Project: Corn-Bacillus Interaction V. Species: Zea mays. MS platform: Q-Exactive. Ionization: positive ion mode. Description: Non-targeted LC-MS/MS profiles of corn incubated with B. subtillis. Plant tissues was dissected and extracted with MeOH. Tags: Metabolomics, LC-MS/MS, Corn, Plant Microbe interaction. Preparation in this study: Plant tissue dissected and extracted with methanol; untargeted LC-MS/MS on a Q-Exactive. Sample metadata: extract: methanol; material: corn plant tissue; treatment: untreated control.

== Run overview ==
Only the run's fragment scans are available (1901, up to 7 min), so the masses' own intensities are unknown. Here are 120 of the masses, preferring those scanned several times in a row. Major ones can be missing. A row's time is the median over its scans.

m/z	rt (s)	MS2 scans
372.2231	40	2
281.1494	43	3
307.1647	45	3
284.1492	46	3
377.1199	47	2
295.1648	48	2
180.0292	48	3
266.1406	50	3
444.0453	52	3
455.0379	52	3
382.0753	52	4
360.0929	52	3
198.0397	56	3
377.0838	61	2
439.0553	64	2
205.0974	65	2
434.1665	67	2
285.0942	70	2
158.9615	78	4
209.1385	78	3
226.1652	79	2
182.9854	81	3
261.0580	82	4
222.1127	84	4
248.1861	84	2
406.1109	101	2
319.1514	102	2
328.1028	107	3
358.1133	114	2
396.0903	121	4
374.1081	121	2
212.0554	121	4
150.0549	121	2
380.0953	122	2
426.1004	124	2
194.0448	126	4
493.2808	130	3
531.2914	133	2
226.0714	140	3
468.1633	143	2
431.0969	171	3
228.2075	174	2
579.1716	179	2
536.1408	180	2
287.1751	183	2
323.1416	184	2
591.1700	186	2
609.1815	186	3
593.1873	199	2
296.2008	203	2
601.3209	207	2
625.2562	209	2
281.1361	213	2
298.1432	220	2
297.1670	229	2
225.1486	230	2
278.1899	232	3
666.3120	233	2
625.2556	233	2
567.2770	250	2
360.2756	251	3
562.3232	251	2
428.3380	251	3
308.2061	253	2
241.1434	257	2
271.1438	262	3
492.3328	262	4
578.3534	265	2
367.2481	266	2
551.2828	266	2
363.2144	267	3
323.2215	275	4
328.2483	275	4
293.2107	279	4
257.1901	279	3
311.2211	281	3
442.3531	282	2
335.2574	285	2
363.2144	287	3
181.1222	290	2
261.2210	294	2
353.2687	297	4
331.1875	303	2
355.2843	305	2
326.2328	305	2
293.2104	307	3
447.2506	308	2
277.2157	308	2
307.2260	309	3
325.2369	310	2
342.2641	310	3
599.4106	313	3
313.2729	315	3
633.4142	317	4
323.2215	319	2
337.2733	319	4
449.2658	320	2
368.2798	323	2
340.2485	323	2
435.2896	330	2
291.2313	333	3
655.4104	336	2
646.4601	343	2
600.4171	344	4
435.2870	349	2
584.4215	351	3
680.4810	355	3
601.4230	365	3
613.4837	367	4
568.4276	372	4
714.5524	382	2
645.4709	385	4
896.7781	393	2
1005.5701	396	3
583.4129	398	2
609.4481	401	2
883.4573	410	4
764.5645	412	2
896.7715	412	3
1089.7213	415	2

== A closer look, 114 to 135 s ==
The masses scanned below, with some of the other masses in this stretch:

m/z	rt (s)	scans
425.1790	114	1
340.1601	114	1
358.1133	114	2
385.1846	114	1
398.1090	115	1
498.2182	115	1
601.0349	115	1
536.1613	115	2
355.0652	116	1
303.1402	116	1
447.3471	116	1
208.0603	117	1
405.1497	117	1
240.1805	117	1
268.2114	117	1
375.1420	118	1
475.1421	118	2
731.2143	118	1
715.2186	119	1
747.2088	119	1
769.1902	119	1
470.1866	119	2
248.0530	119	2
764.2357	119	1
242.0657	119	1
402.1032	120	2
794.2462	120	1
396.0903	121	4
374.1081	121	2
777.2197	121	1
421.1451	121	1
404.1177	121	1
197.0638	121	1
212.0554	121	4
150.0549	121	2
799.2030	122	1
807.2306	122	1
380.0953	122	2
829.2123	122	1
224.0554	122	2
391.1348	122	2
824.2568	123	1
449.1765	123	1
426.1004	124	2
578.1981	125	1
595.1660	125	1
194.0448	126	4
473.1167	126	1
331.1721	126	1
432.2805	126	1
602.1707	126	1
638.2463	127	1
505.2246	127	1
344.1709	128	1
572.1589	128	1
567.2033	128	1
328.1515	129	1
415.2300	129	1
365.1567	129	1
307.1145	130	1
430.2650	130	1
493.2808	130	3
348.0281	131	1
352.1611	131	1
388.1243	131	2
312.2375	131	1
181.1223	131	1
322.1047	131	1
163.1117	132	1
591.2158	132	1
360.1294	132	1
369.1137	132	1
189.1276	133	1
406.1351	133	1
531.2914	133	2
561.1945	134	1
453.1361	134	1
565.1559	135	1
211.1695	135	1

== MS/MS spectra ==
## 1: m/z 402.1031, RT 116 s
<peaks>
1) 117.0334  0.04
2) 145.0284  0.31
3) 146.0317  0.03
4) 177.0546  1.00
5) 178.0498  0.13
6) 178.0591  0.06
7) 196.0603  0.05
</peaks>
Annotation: C16H20NO11+; most likely C16H16O11 as [M+NH4]+. No structure assigned.
Fragment ions: 145.0284 = C9H5O2+; 177.0546 = C10H9O3+; 178.0498 = C9H8NO3+; 196.0603 = C9H10NO4+

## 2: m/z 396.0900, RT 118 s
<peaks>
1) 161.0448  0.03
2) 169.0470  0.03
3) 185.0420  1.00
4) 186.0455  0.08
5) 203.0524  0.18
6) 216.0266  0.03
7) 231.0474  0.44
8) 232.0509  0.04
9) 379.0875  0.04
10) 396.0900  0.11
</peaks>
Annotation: Likely DIMBOA + O-Hex, COc1ccc2c(c1)OC(OC1OC(CO)C(O)C(O)C1O)C(=O)N2O or a close isomer (C15H19NO10, [M+Na]+).
Fragment ions: 185.0420 = C6H10NaO5+; 203.0524 = C6H12NaO6+; 231.0474 = C7H12NaO7+; 396.0900 = C15H19NNaO10+ precursor

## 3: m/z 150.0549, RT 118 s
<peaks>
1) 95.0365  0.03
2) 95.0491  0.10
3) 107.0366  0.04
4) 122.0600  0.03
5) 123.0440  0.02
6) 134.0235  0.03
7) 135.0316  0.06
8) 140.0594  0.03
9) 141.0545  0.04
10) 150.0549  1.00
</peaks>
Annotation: C8H8NO2+; most likely C8H7NO2 as [M+H]+. No structure assigned.
Fragment ions: 95.0365 = C5H5NO+•; 95.0491 = C6H7O+ (loss of C2HNO); 107.0366 = C6H5NO+•; 122.0600 = C7H8NO+ (loss of CO); 123.0440 = C7H7O2+ (loss of HCN); 134.0235 = C7H4NO2+ (loss of CH4); 135.0316 = C7H5NO2+•; 150.0549 = C8H8NO2+ precursor

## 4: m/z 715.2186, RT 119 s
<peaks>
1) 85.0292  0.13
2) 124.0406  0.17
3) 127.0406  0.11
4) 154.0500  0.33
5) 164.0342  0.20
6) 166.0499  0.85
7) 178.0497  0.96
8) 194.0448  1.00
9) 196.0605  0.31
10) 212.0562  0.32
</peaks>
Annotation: C30H39N2O18+; most likely C15H19NO9 as [2M+H]+. No structure assigned. Another ion of the same compound would help confirm this.
Fragment ions: 85.0292 = C4H5O2+; 154.0500 = C7H8NO3+; 164.0342 = C8H6NO3+; 166.0499 = C8H8NO3+; 178.0497 = C9H8NO3+; 194.0448 = C9H8NO4+; 196.0605 = C9H10NO4+; 212.0562 = C9H10NO5+

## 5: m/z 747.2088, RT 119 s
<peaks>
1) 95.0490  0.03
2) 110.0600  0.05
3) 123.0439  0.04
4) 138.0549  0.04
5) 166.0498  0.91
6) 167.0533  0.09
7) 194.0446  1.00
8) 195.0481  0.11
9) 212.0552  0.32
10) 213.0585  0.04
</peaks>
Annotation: Ion formula probably C30H39N2O20+.
Fragment ions: 110.0600 = C6H8NO+; 138.0549 = C7H8NO2+; 166.0498 = C8H8NO3+; 194.0446 = C9H8NO4+; 212.0552 = C9H10NO5+

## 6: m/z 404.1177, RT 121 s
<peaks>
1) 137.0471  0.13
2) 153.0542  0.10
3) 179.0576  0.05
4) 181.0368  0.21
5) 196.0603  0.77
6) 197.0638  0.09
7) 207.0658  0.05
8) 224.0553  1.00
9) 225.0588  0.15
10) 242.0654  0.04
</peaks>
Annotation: [M+H]+ of C16H21NO11; a weak lead is COc1ccc2c(c1OC)OC(OC1OC(CO)C(O)C(O)C1O)C(=O)N2O or something close to it.
Fragment ions: 137.0471 = C7H7NO2+•; 153.0542 = C8H9O3+; 181.0368 = C8H7NO4+•; 196.0603 = C9H10NO4+; 207.0658 = C11H11O4+; 224.0553 = C10H10NO5+; 242.0654 = C10H12NO6+

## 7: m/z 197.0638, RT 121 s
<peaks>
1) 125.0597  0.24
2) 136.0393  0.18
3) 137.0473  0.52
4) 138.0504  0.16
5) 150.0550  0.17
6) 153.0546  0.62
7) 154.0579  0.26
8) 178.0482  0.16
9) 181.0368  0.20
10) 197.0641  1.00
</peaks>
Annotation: C9H10NO4+; most likely C9H9NO4 as [M+H]+. No structure assigned. The selected precursor is its M+1 isotope peak.

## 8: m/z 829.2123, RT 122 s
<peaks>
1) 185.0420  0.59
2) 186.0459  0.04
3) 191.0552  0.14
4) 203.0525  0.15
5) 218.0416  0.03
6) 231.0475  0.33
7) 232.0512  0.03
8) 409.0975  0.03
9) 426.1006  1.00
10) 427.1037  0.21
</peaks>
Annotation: Comes out with scan 6, and the two masses fit one molecule, C16H21NO11, as [M+H]+ there and [2M+Na]+ here. So this ion is probably C32H42N2NaO22+.
Fragment ions: 185.0420 = C6H10NaO5+; 191.0552 = C7H11O6+; 203.0525 = C6H12NaO6+; 231.0475 = C7H12NaO7+

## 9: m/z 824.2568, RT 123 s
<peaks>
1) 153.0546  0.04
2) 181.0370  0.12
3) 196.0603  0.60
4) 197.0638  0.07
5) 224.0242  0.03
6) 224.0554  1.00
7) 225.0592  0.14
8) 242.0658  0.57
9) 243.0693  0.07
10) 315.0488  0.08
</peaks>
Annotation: Comes out with scan 6, and together they fit one molecule, C16H21NO11, as [M+H]+ there and [2M+NH4]+ here. The ion is then C32H46N3O22+.
Fragment ions: 181.0370 = C8H7NO4+•; 196.0603 = C9H10NO4+; 224.0554 = C10H10NO5+; 242.0658 = C10H12NO6+; 315.0488 = C16H11O7+

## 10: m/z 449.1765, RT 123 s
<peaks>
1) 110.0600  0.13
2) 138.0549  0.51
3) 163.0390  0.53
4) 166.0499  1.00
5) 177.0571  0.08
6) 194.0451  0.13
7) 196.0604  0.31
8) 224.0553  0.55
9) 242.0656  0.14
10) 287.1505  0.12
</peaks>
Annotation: C18H29N2O11+; most likely C18H25NO11 as [M+NH4]+. No structure assigned. A better scan would help confirm this.
Fragment ions: 110.0600 = C6H8NO+; 138.0549 = C7H8NO2+; 163.0390 = C9H7O3+; 166.0499 = C8H8NO3+; 194.0451 = C9H8NO4+; 196.0604 = C9H10NO4+; 224.0553 = C10H10NO5+; 242.0656 = C10H12NO6+; 287.1505 = C14H23O6+

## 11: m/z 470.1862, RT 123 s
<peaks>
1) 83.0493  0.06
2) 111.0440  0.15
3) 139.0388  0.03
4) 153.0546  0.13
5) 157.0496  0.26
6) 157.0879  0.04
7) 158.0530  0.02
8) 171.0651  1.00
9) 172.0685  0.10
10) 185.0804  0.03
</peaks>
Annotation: C18H32NO13+; most likely C18H28O13 as [M+NH4]+. No structure assigned.
Fragment ions: 83.0493 = C5H7O+; 111.0440 = C6H7O2+; 153.0546 = C8H9O3+; 157.0496 = C7H9O4+; 171.0651 = C8H11O4+

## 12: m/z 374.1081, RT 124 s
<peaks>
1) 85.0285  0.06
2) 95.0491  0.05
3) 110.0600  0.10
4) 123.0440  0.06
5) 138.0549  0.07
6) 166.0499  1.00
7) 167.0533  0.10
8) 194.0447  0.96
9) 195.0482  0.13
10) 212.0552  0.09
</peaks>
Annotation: Elutes with scan 2, and together they fit one molecule, C15H19NO10, as [M+Na]+ there and [M+H]+ here. [M+H]+ of C15H19NO10. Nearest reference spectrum DIMBOA + O-Hex, COc1ccc2c(c1)OC(OC1OC(CO)C(O)C(O)C1O)C(=O)N2O; the fit is partial, so an isomer is as likely.
Fragment ions: 85.0285 = C4H5O2+; 95.0491 = C6H7O+; 110.0600 = C6H8NO+; 138.0549 = C7H8NO2+; 166.0499 = C8H8NO3+; 194.0447 = C9H8NO4+; 212.0552 = C9H10NO5+

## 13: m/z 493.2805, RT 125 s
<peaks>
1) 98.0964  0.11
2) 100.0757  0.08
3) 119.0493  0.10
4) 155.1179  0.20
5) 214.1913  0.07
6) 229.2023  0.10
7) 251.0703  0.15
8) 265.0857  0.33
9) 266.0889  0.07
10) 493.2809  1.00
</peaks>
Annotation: C28H37N4O4+; most likely C28H36N4O4 as [M+H]+. No structure assigned.
Structure candidates for C28H36N4O4 [M+H]+, most likely first: O=C1C2c3cc(ccc3OC2c2ccc(O)cc2)C2CC(O)=NCCCN1CCCCNCCCN2, p=27%; O=C1CC2NCCCNCCCCN(CCCN1)C(=O)C=Cc1ccc(O)c(c1)Oc1ccc2cc1, p=15%; O=C1CC2NCCCNCCCCN(CCCN1)C(=O)C1c3c(cccc32)OC1c1ccc(O)cc1, p=14%; not listed, p=44%
Fragment ions: 98.0964 = C6H12N+; 100.0757 = C5H10NO+; 119.0493 = C8H7O+; 155.1179 = C8H15N2O+; 214.1913 = C11H24N3O+; 229.2023 = C11H25N4O+; 251.0703 = C16H11O3+; 265.0857 = C17H13O3+; 493.2809 = C28H37N4O4+ precursor

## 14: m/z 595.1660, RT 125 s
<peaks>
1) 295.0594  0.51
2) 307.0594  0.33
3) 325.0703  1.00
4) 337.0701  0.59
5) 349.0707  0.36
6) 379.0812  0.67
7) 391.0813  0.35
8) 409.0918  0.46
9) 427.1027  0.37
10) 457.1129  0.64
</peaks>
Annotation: Putatively Vicenin 2 (C27H30O15, [M+H]+): O=c1cc(-c2ccc(O)cc2)oc2c(C3OC(CO)C(O)C(O)C3O)c(O)c(C3OC(CO)C(O)C(O)C3O)c(O)c12 The spectrum does not separate it from 5,7-dihydroxy-3-(4-hydroxyphenyl)-6,8-bis[3,4,5-trihydroxy-6-(hydroxymethyl)oxan-2-yl]chromen-4-one (O=c1c(-c2ccc(O)cc2)coc2c(C3OC(CO)C(O)C(O)C3O)c(O)c(C3OC(CO)C(O)C(O)C3O)c(O)c12).
Fragment ions: 295.0594 = C17H11O5+; 307.0594 = C18H11O5+; 325.0703 = C18H13O6+; 337.0701 = C19H13O6+; 427.1027 = C22H19O9+; 457.1129 = C23H21O10+

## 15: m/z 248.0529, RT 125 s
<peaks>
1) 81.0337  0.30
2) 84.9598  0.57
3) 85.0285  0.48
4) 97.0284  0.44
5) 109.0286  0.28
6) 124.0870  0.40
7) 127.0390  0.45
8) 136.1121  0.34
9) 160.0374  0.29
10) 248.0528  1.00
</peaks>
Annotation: C10H11NNaO5+; most likely C10H11NO5 as [M+Na]+. No structure assigned. A better scan would help confirm this.
Fragment ions: 81.0337 = C5H5O+; 85.0285 = C4H5O2+; 97.0284 = C5H5O2+; 109.0286 = C6H5O2+; 127.0390 = C6H7O3+; 160.0374 = C7H7NNaO2+ (loss of C3H4O3); 248.0528 = C10H11NNaO5+ precursor

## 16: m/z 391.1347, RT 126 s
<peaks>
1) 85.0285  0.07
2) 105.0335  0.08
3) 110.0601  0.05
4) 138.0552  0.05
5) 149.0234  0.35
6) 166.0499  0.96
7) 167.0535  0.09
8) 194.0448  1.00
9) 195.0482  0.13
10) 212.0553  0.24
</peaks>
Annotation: Elutes with scan 2, and the two masses fit one molecule, C15H19NO10, as [M+Na]+ there and [M+NH4]+ here. Likely DIMBOA + O-Hex, COc1ccc2c(c1)OC(OC1OC(CO)C(O)C(O)C1O)C(=O)N2O or a close isomer (C15H19NO10, [M+NH4]+).
Fragment ions: 85.0285 = C4H5O2+; 105.0335 = C7H5O+; 110.0601 = C6H8NO+; 138.0552 = C7H8NO2+; 149.0234 = C8H5O3+; 166.0499 = C8H8NO3+; 194.0448 = C9H8NO4+; 212.0553 = C9H10NO5+

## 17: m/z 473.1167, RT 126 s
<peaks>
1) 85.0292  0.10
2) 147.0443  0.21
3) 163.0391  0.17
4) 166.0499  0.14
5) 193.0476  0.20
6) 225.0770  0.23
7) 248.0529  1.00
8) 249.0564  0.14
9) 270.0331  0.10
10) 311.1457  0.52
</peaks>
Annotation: Ion formula probably C20H22N2NaO10+. Another ion of the same compound would help confirm this.
Fragment ions: 85.0292 = C4H5O2+; 147.0443 = C9H7O2+; 163.0391 = C9H7O3+; 166.0499 = C8H8NO3+; 193.0476 = C8H10NaO4+; 225.0770 = C11H13O5+; 248.0529 = C10H11NNaO5+

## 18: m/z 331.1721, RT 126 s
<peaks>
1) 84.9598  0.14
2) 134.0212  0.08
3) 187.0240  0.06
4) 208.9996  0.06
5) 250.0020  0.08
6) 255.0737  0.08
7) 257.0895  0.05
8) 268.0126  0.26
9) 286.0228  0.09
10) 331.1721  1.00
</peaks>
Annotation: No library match. Formula: undetermined.

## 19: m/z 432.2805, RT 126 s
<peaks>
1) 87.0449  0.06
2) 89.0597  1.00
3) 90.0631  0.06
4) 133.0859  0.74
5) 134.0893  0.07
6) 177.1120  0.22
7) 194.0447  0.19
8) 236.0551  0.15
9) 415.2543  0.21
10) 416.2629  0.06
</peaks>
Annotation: Likely Nonaethylene glycol, OCCOCCOCCOCCOCCOCCOCCOCCOCCO (C18H38O10, [M+NH4]+). Class: Organooxygen compounds.
Structure candidates for C18H38O10 [M+NH4]+, most likely first: Nonaethylene glycol, OCCOCCOCCOCCOCCOCCOCCOCCOCCO, p=84%; not listed, p=16%
Fragment ions: 87.0449 = C4H7O2+; 89.0597 = C4H9O2+ from *CCOCCO; 133.0859 = C6H13O3+ from *CCOCCOCCO; 177.1120 = C8H17O4+ from *CCOCCOCCOCCO; 415.2543 = C18H39O10+ (loss of NH3)

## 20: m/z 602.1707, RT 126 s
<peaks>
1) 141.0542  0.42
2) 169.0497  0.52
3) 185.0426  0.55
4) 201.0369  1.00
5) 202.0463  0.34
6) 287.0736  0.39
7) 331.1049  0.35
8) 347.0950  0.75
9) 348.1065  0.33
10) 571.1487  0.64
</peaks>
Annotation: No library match. Formula: undetermined.

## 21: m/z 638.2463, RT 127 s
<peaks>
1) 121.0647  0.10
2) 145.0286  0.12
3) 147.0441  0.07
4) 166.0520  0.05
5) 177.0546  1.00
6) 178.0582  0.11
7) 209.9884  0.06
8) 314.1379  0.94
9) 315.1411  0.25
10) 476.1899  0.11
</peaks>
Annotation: Ion formula probably C30H40NO14+.
Fragment ions: 121.0647 = C8H9O+; 145.0286 = C9H5O2+; 147.0441 = C9H7O2+; 177.0546 = C10H9O3+; 209.9884 = C4H4NO9+; 314.1379 = C18H20NO4+; 476.1899 = C24H30NO9+

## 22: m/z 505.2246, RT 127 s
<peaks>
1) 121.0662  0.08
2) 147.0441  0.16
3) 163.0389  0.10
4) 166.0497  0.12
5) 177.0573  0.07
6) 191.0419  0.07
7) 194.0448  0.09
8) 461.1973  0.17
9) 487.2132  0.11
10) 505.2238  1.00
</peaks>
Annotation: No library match. Formula candidates: C25H31F2N4O5+ 0.18. Neutral losses: H2O to 487.2132.

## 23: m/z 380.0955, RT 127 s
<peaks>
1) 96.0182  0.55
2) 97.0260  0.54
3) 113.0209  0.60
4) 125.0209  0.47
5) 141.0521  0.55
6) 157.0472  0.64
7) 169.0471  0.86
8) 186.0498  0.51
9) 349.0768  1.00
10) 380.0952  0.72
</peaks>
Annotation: C15H19NNaO9+; most likely C15H19NO9 as [M+Na]+. No structure assigned.
Structure candidates for C15H19NO9 [M+Na]+, most likely first: CON1C(=O)C(OC2OC(CO)C(O)C(O)C2O)Oc2ccccc21, p=45%; not listed, p=55%
Fragment ions: 97.0260 = C3H6NaO2+; 113.0209 = C3H6NaO3+; 125.0209 = C4H6NaO3+; 141.0521 = C5H10NaO3+; 157.0472 = C5H10NaO4+; 169.0471 = C6H10NaO4+; 349.0768 = C14H16NNaO8+•; 380.0952 = C15H19NNaO9+ precursor

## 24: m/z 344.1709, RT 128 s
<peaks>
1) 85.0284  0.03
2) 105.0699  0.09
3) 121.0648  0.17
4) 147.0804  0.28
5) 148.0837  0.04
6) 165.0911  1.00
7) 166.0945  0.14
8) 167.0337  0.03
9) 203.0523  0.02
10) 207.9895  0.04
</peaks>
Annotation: C16H26NO7+; most likely C16H22O7 as [M+NH4]+. No structure assigned.
Fragment ions: 105.0699 = C8H9+; 121.0648 = C8H9O+; 147.0804 = C10H11O+; 165.0911 = C10H13O2+

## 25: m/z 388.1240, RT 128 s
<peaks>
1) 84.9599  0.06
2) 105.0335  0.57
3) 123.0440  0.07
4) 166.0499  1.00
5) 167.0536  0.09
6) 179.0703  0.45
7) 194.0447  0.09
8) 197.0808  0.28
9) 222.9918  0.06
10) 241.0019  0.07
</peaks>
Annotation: Ion formula probably C16H22NO10+.
Fragment ions: 105.0335 = C7H5O+; 123.0440 = C7H7O2+; 166.0499 = C8H8NO3+; 179.0703 = C10H11O3+; 194.0447 = C9H8NO4+; 197.0808 = C10H13O4+

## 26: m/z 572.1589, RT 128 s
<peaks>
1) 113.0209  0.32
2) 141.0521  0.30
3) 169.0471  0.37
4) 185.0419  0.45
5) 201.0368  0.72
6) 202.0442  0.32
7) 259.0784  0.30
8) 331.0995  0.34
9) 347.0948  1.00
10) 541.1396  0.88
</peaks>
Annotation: Ion formula probably C22H31NNaO15+.
Fragment ions: 113.0209 = C3H6NaO3+; 141.0521 = C5H10NaO3+; 169.0471 = C6H10NaO4+; 185.0419 = C6H10NaO5+; 201.0368 = C6H10NaO6+; 259.0784 = C9H16NaO7+; 331.0995 = C12H20NaO9+; 347.0948 = C12H20NaO10+; 541.1396 = C21H28NNaO14+•

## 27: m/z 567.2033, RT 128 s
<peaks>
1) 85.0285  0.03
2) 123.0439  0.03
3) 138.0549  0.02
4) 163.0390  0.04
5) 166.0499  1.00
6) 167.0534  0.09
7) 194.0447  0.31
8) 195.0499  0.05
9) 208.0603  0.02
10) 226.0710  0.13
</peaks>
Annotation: C22H35N2O15+; most likely C22H31NO15 as [M+NH4]+. No structure assigned. Class: Benzoxazines.
Structure candidates for C22H31NO15 [M+NH4]+, most likely first: COc1ccc2c(c1)OC(OC1OC(CO)C(O)C(OC3OC(CO)C(O)C(O)C3O)C1O)C(=O)N2OC (in silico), p=7%; COc1ccc2c(c1)OC(OC1OC(COC3OC(CO)C(O)C(O)C3O)C(O)C(O)C1O)C(=O)N2OC (in silico), p=5%; COc1ccc2c(c1)OC(OC1OC(CO)C(OC3OC(CO)C(O)C(O)C3O)C(O)C1O)C(=O)N2OC (in silico), p=4%; not listed, p=84%
Fragment ions: 166.0499 = C8H8NO3+; 194.0447 = C9H8NO4+; 226.0710 = C10H12NO5+

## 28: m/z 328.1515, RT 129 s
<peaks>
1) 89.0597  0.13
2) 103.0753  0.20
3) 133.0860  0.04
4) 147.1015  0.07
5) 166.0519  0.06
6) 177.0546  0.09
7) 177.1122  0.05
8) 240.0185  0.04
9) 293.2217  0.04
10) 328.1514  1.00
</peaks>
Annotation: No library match. Formula: undetermined. Fragments with one fitting formula: 89.0597 C4H9O2+.

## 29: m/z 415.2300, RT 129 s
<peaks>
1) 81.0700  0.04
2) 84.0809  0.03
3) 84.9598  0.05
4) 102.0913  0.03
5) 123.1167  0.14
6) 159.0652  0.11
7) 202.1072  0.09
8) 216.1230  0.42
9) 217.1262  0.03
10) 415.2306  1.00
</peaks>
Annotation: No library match. Formula: undetermined. Fragments with one fitting formula: 123.1167 C9H15+, 84.0809 C5H10N+, 81.0700 C6H9+.

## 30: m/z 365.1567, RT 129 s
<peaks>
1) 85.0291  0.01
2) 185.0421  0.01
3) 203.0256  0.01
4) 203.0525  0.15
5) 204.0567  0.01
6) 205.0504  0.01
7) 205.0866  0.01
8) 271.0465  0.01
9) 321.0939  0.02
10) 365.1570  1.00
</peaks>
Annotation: C17H26NaO7+; most likely C17H26O7 as [M+Na]+. No structure assigned.
Structure candidates for C17H26O7 [M+Na]+, most likely first: CC(C)(CCc1ccc(O)cc1)OC1OC(CO)C(O)C(O)C1O, p=27%; Jasmolone glucoside, CCC=CCC1=C(C)C(OC2OC(CO)C(O)C(O)C2O)CC1=O, p=4%; not listed, p=69%
Fragment ions: 85.0291 = C4H5O2+; 185.0421 = C6H10NaO5+; 203.0525 = C6H12NaO6+; 205.0866 = C12H13O3+; 321.0939 = C14H18NaO7+ (loss of C3H8); 365.1570 = C17H26NaO7+ precursor

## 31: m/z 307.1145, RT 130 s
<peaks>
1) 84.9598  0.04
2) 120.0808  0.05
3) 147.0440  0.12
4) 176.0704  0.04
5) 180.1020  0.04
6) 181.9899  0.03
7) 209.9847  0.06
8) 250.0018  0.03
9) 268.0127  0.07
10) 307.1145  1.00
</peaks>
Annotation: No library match. Formula: undetermined.

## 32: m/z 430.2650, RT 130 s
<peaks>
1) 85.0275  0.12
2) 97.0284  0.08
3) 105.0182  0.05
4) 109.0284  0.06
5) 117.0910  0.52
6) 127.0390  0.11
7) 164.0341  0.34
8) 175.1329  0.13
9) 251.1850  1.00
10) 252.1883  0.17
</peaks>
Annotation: Ion formula C18H40NO10+; adduct and structure open.
Fragment ions: 85.0275 = C4H5O2+; 97.0284 = C5H5O2+; 105.0182 = C3H5O4+; 109.0284 = C6H5O2+; 117.0910 = C6H13O2+; 127.0390 = C6H7O3+; 164.0341 = C8H6NO3+; 175.1329 = C9H19O3+; 251.1850 = C12H27O5+

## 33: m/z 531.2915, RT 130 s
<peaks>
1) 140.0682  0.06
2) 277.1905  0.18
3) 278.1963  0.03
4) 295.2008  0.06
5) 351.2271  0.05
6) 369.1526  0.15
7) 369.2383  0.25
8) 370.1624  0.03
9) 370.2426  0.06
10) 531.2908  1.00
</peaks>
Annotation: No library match. Formula: undetermined. Neutral losses: C6H10O5 to 369.2383, C6H12O6 to 351.2271.

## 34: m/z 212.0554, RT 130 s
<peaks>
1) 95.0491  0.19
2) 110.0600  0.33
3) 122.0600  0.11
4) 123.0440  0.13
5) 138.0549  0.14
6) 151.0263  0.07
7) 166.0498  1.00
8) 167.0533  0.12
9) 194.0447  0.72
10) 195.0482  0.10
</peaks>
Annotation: Likely DIMBOA, COc1ccc2c(c1)OC(O)C(=O)N2O (C9H9NO5, [M+H]+).
Structure candidates for C9H9NO5 [M+H]+, most likely first: DIMBOA, COc1ccc2c(c1)OC(O)C(=O)N2O, p=80%; not listed, p=20%
Fragment ions: 95.0491 = C6H7O+; 110.0600 = C6H8NO+; 122.0600 = C7H8NO+ (loss of C2H2O4); 123.0440 = C7H7O2+ (loss of C2H3NO3); 138.0549 = C7H8NO2+ (loss of C2H2O3); 166.0498 = C8H8NO3+ (loss of CH2O2); 194.0447 = C9H8NO4+ (loss of H2O)

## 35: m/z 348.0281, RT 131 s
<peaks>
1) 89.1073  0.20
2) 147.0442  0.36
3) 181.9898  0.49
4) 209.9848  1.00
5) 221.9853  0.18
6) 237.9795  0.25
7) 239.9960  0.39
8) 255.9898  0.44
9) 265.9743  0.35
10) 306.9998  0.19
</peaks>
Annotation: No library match. Formula: undetermined. Fragments with one fitting formula: 89.1073 C4H13N2+.

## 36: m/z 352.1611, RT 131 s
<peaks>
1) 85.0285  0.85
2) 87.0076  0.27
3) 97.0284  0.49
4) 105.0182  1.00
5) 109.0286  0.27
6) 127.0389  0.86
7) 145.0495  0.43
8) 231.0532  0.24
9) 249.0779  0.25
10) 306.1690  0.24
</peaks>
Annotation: C14H26NO9+; most likely C14H22O9 as [M+NH4]+. No structure assigned.
Fragment ions: 85.0285 = C4H5O2+; 87.0076 = C3H3O3+; 97.0284 = C5H5O2+; 105.0182 = C3H5O4+; 109.0286 = C6H5O2+; 127.0389 = C6H7O3+; 145.0495 = C6H9O4+

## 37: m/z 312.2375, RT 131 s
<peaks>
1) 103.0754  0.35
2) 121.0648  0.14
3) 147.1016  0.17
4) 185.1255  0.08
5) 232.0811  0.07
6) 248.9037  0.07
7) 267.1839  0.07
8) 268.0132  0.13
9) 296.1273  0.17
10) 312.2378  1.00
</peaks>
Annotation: Ion formula probably C14H34NO6+. This spectrum alone may not be enough to confirm it.

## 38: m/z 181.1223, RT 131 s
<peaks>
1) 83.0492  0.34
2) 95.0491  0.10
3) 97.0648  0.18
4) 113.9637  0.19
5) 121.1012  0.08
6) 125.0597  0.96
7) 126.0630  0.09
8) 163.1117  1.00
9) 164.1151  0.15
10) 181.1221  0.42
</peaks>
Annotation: Ion formula C11H17O2+; adduct and structure open.
Fragment ions: 83.0492 = C5H7O+ (loss of C6H10O); 95.0491 = C6H7O+ (loss of C5H10O); 97.0648 = C6H9O+ (loss of C5H8O); 125.0597 = C7H9O2+ (loss of C4H8); 163.1117 = C11H15O+ (loss of H2O); 181.1221 = C11H17O2+ precursor

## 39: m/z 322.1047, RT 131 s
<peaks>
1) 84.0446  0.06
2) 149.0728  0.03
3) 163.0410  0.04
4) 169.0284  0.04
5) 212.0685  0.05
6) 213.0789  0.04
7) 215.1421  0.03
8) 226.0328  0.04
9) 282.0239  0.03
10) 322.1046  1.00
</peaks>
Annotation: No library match. Formula: undetermined. Fragments with one fitting formula: 84.0446 C4H6NO+.

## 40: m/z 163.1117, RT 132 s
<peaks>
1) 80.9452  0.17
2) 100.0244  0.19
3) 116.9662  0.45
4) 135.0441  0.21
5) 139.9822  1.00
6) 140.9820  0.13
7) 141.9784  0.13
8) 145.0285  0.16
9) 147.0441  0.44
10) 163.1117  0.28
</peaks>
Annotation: Ion formula probably C11H15O+. Much of the strong signal is not assigned to this ion.

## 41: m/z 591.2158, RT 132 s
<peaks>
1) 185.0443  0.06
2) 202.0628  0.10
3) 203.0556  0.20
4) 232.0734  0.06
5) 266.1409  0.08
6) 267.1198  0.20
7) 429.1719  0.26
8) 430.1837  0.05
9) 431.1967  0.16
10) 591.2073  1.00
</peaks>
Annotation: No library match. Formula: undetermined.

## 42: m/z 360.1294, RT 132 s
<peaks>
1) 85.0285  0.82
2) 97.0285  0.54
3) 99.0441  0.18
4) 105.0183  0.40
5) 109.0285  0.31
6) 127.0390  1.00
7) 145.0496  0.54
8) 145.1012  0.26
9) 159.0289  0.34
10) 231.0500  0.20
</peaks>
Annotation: Likely O=C(O)CC(=O)OCC1OC(Oc2ccccc2)C(O)C(O)C1O or a close isomer (C15H18O9, [M+NH4]+).
Fragment ions: 85.0285 = C4H5O2+; 97.0285 = C5H5O2+; 99.0441 = C5H7O2+; 105.0183 = C3H5O4+; 109.0285 = C6H5O2+; 127.0390 = C6H7O3+; 145.0496 = C6H9O4+; 145.1012 = C11H13+; 159.0289 = C6H7O5+; 231.0500 = C9H11O7+

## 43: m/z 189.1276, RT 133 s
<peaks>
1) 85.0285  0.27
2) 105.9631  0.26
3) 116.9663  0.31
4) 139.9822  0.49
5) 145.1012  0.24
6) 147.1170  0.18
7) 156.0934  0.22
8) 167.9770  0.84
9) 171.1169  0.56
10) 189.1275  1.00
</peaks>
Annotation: Ion formula probably C13H17O+.

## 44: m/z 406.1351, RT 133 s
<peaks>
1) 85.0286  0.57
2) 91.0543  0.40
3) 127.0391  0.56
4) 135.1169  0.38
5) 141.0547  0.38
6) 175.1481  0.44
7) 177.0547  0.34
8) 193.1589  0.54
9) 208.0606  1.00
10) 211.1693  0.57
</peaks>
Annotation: Ion formula probably C16H24NO11+.
Fragment ions: 85.0286 = C4H5O2+; 91.0543 = C7H7+; 127.0391 = C6H7O3+; 135.1169 = C10H15+; 141.0547 = C7H9O3+; 175.1481 = C13H19+; 177.0547 = C10H9O3+; 193.1589 = C13H21O+; 208.0606 = C10H10NO4+; 211.1693 = C13H23O2+

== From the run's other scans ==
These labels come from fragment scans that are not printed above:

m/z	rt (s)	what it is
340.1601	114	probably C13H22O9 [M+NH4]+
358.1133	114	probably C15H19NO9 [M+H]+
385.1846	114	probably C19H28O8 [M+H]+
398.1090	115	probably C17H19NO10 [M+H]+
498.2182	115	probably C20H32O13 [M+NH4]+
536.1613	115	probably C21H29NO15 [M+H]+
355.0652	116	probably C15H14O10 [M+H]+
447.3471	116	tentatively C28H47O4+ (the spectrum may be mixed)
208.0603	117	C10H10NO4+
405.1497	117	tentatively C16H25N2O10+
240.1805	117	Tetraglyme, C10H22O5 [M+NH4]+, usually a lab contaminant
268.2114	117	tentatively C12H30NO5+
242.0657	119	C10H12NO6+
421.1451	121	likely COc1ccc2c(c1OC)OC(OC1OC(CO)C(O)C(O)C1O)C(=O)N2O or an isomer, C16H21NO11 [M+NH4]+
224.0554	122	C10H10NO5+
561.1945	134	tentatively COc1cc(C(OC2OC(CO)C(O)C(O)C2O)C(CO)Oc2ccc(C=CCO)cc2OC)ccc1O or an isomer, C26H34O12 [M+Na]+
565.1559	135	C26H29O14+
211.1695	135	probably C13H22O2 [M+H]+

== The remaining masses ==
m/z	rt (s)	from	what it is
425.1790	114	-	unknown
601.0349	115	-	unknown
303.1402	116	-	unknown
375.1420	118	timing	probably [M+NH4]+ of the molecule that gives 380.0953 (C15H19NO9)
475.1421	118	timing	probably [M+Na]+ of the molecule that gives 470.1866 (C18H28O13)
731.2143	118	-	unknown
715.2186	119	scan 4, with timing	probably [2M+H]+ of the molecule that gives 358.1133 (C15H19NO9)
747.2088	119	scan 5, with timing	probably [2M+H]+ of the molecule that gives 391.1348 (likely DIMBOA + O-Hex or an isomer)
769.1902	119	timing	probably [2M+Na]+ of the molecule that gives 391.1348 (likely DIMBOA + O-Hex or an isomer)
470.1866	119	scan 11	probably C18H28O13 [M+NH4]+
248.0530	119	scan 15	probably C10H11NO5 [M+Na]+
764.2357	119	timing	probably [2M+NH4]+ of the molecule that gives 391.1348 (likely DIMBOA + O-Hex or an isomer)
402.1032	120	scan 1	probably C16H16O11 [M+NH4]+
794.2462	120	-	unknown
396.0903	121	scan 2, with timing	probably [M+Na]+ of the molecule that gives 391.1348 (likely DIMBOA + O-Hex or an isomer)
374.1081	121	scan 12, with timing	probably [M+H]+ of the molecule that gives 391.1348 (likely DIMBOA + O-Hex or an isomer)
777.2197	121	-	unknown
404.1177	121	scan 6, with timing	probably [M+H]+ of the molecule that gives 421.1451 (C16H21NO11)
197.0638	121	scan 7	perhaps an isotope peak of C9H10NO4+
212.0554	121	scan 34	likely DIMBOA, C9H9NO5 [M+H]+
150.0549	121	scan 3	probably C8H7NO2 [M+H]+
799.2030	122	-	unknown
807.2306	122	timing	probably [2M+H]+ of the molecule that gives 421.1451 (C16H21NO11)
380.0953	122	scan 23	probably C15H19NO9 [M+Na]+
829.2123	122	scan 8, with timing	probably [2M+Na]+ of the molecule that gives 421.1451 (C16H21NO11)
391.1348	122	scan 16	likely DIMBOA + O-Hex or an isomer, C15H19NO10 [M+NH4]+
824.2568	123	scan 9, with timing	probably [2M+NH4]+ of the molecule that gives 421.1451 (C16H21NO11)
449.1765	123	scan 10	probably C18H25NO11 [M+NH4]+
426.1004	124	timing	probably [M+Na]+ of the molecule that gives 421.1451 (C16H21NO11)
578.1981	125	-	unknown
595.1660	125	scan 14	putatively Vicenin 2 or an isomer, C27H30O15 [M+H]+
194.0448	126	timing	probably [M+H-H2O]+ of the molecule that gives 212.0554 (likely DIMBOA)
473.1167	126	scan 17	tentatively C20H22N2NaO10+
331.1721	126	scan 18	unknown
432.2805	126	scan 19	likely Nonaethylene glycol, C18H38O10 [M+NH4]+, usually a lab contaminant
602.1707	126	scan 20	unknown
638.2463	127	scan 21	tentatively C30H40NO14+
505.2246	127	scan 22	unknown
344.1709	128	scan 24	probably C16H22O7 [M+NH4]+
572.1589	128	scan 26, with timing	probably [M+Na]+ of the molecule that gives 567.2033 (C22H31NO15)
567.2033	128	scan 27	probably C22H31NO15 [M+NH4]+
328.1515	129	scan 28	unknown
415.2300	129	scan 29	unknown
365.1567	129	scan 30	probably C17H26O7 [M+Na]+
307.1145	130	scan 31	unknown
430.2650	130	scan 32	C18H40NO10+
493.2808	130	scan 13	probably C28H36N4O4 [M+H]+
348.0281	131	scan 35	unknown
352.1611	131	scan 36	probably C14H22O9 [M+NH4]+
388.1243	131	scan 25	tentatively C16H22NO10+
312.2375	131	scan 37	tentatively C14H34NO6+
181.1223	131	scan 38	C11H17O2+
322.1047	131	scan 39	unknown
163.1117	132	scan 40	tentatively C11H15O+ (the spectrum may be mixed)
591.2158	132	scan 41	unknown
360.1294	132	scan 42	likely O=C(O)CC(=O)OCC1OC(Oc2ccccc2)C(O)C(O)C1O or an isomer, C15H18O9 [M+NH4]+
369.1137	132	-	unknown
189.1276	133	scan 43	tentatively C13H17O+
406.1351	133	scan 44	tentatively C16H24NO11+
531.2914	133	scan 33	unknown
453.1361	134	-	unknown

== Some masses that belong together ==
- At 114 s, 2 masses probably come from one molecule, C15H19NO9: 358.1133 [M+H]+ and 715.2186 [2M+H]+.
- At 119 s, 2 masses probably come from one molecule, C18H28O13: 470.1866 [M+NH4]+ and 475.1421 [M+Na]+.
- At 121 s, 6 masses probably come from one molecule, likely COc1ccc2c(c1OC)OC(OC1OC(CO)C(O)C(O)C1O)C(=O)N2O or an isomer (C16H21NO11): 421.1451 [M+NH4]+, 404.1177 [M+H]+, 426.1004 [M+Na]+, 807.2306 [2M+H]+, 829.2123 [2M+Na]+ and 824.2568 [2M+NH4]+.
- At 121 s, 2 masses probably come from one molecule, likely DIMBOA (C9H9NO5): 212.0554 [M+H]+ and 194.0448 [M+H-H2O]+.
- At 122 s, 2 masses probably come from one molecule, C15H19NO9: 380.0953 [M+Na]+ and 375.1420 [M+NH4]+.
- At 122 s, 6 masses probably come from one molecule, likely DIMBOA + O-Hex or an isomer (C15H19NO10): 391.1348 [M+NH4]+, 374.1081 [M+H]+, 396.0903 [M+Na]+, 747.2088 [2M+H]+, 769.1902 [2M+Na]+ and 764.2357 [2M+NH4]+.
- At 128 s, 2 masses probably come from one molecule, C22H31NO15: 567.2033 [M+NH4]+ and 572.1589 [M+Na]+.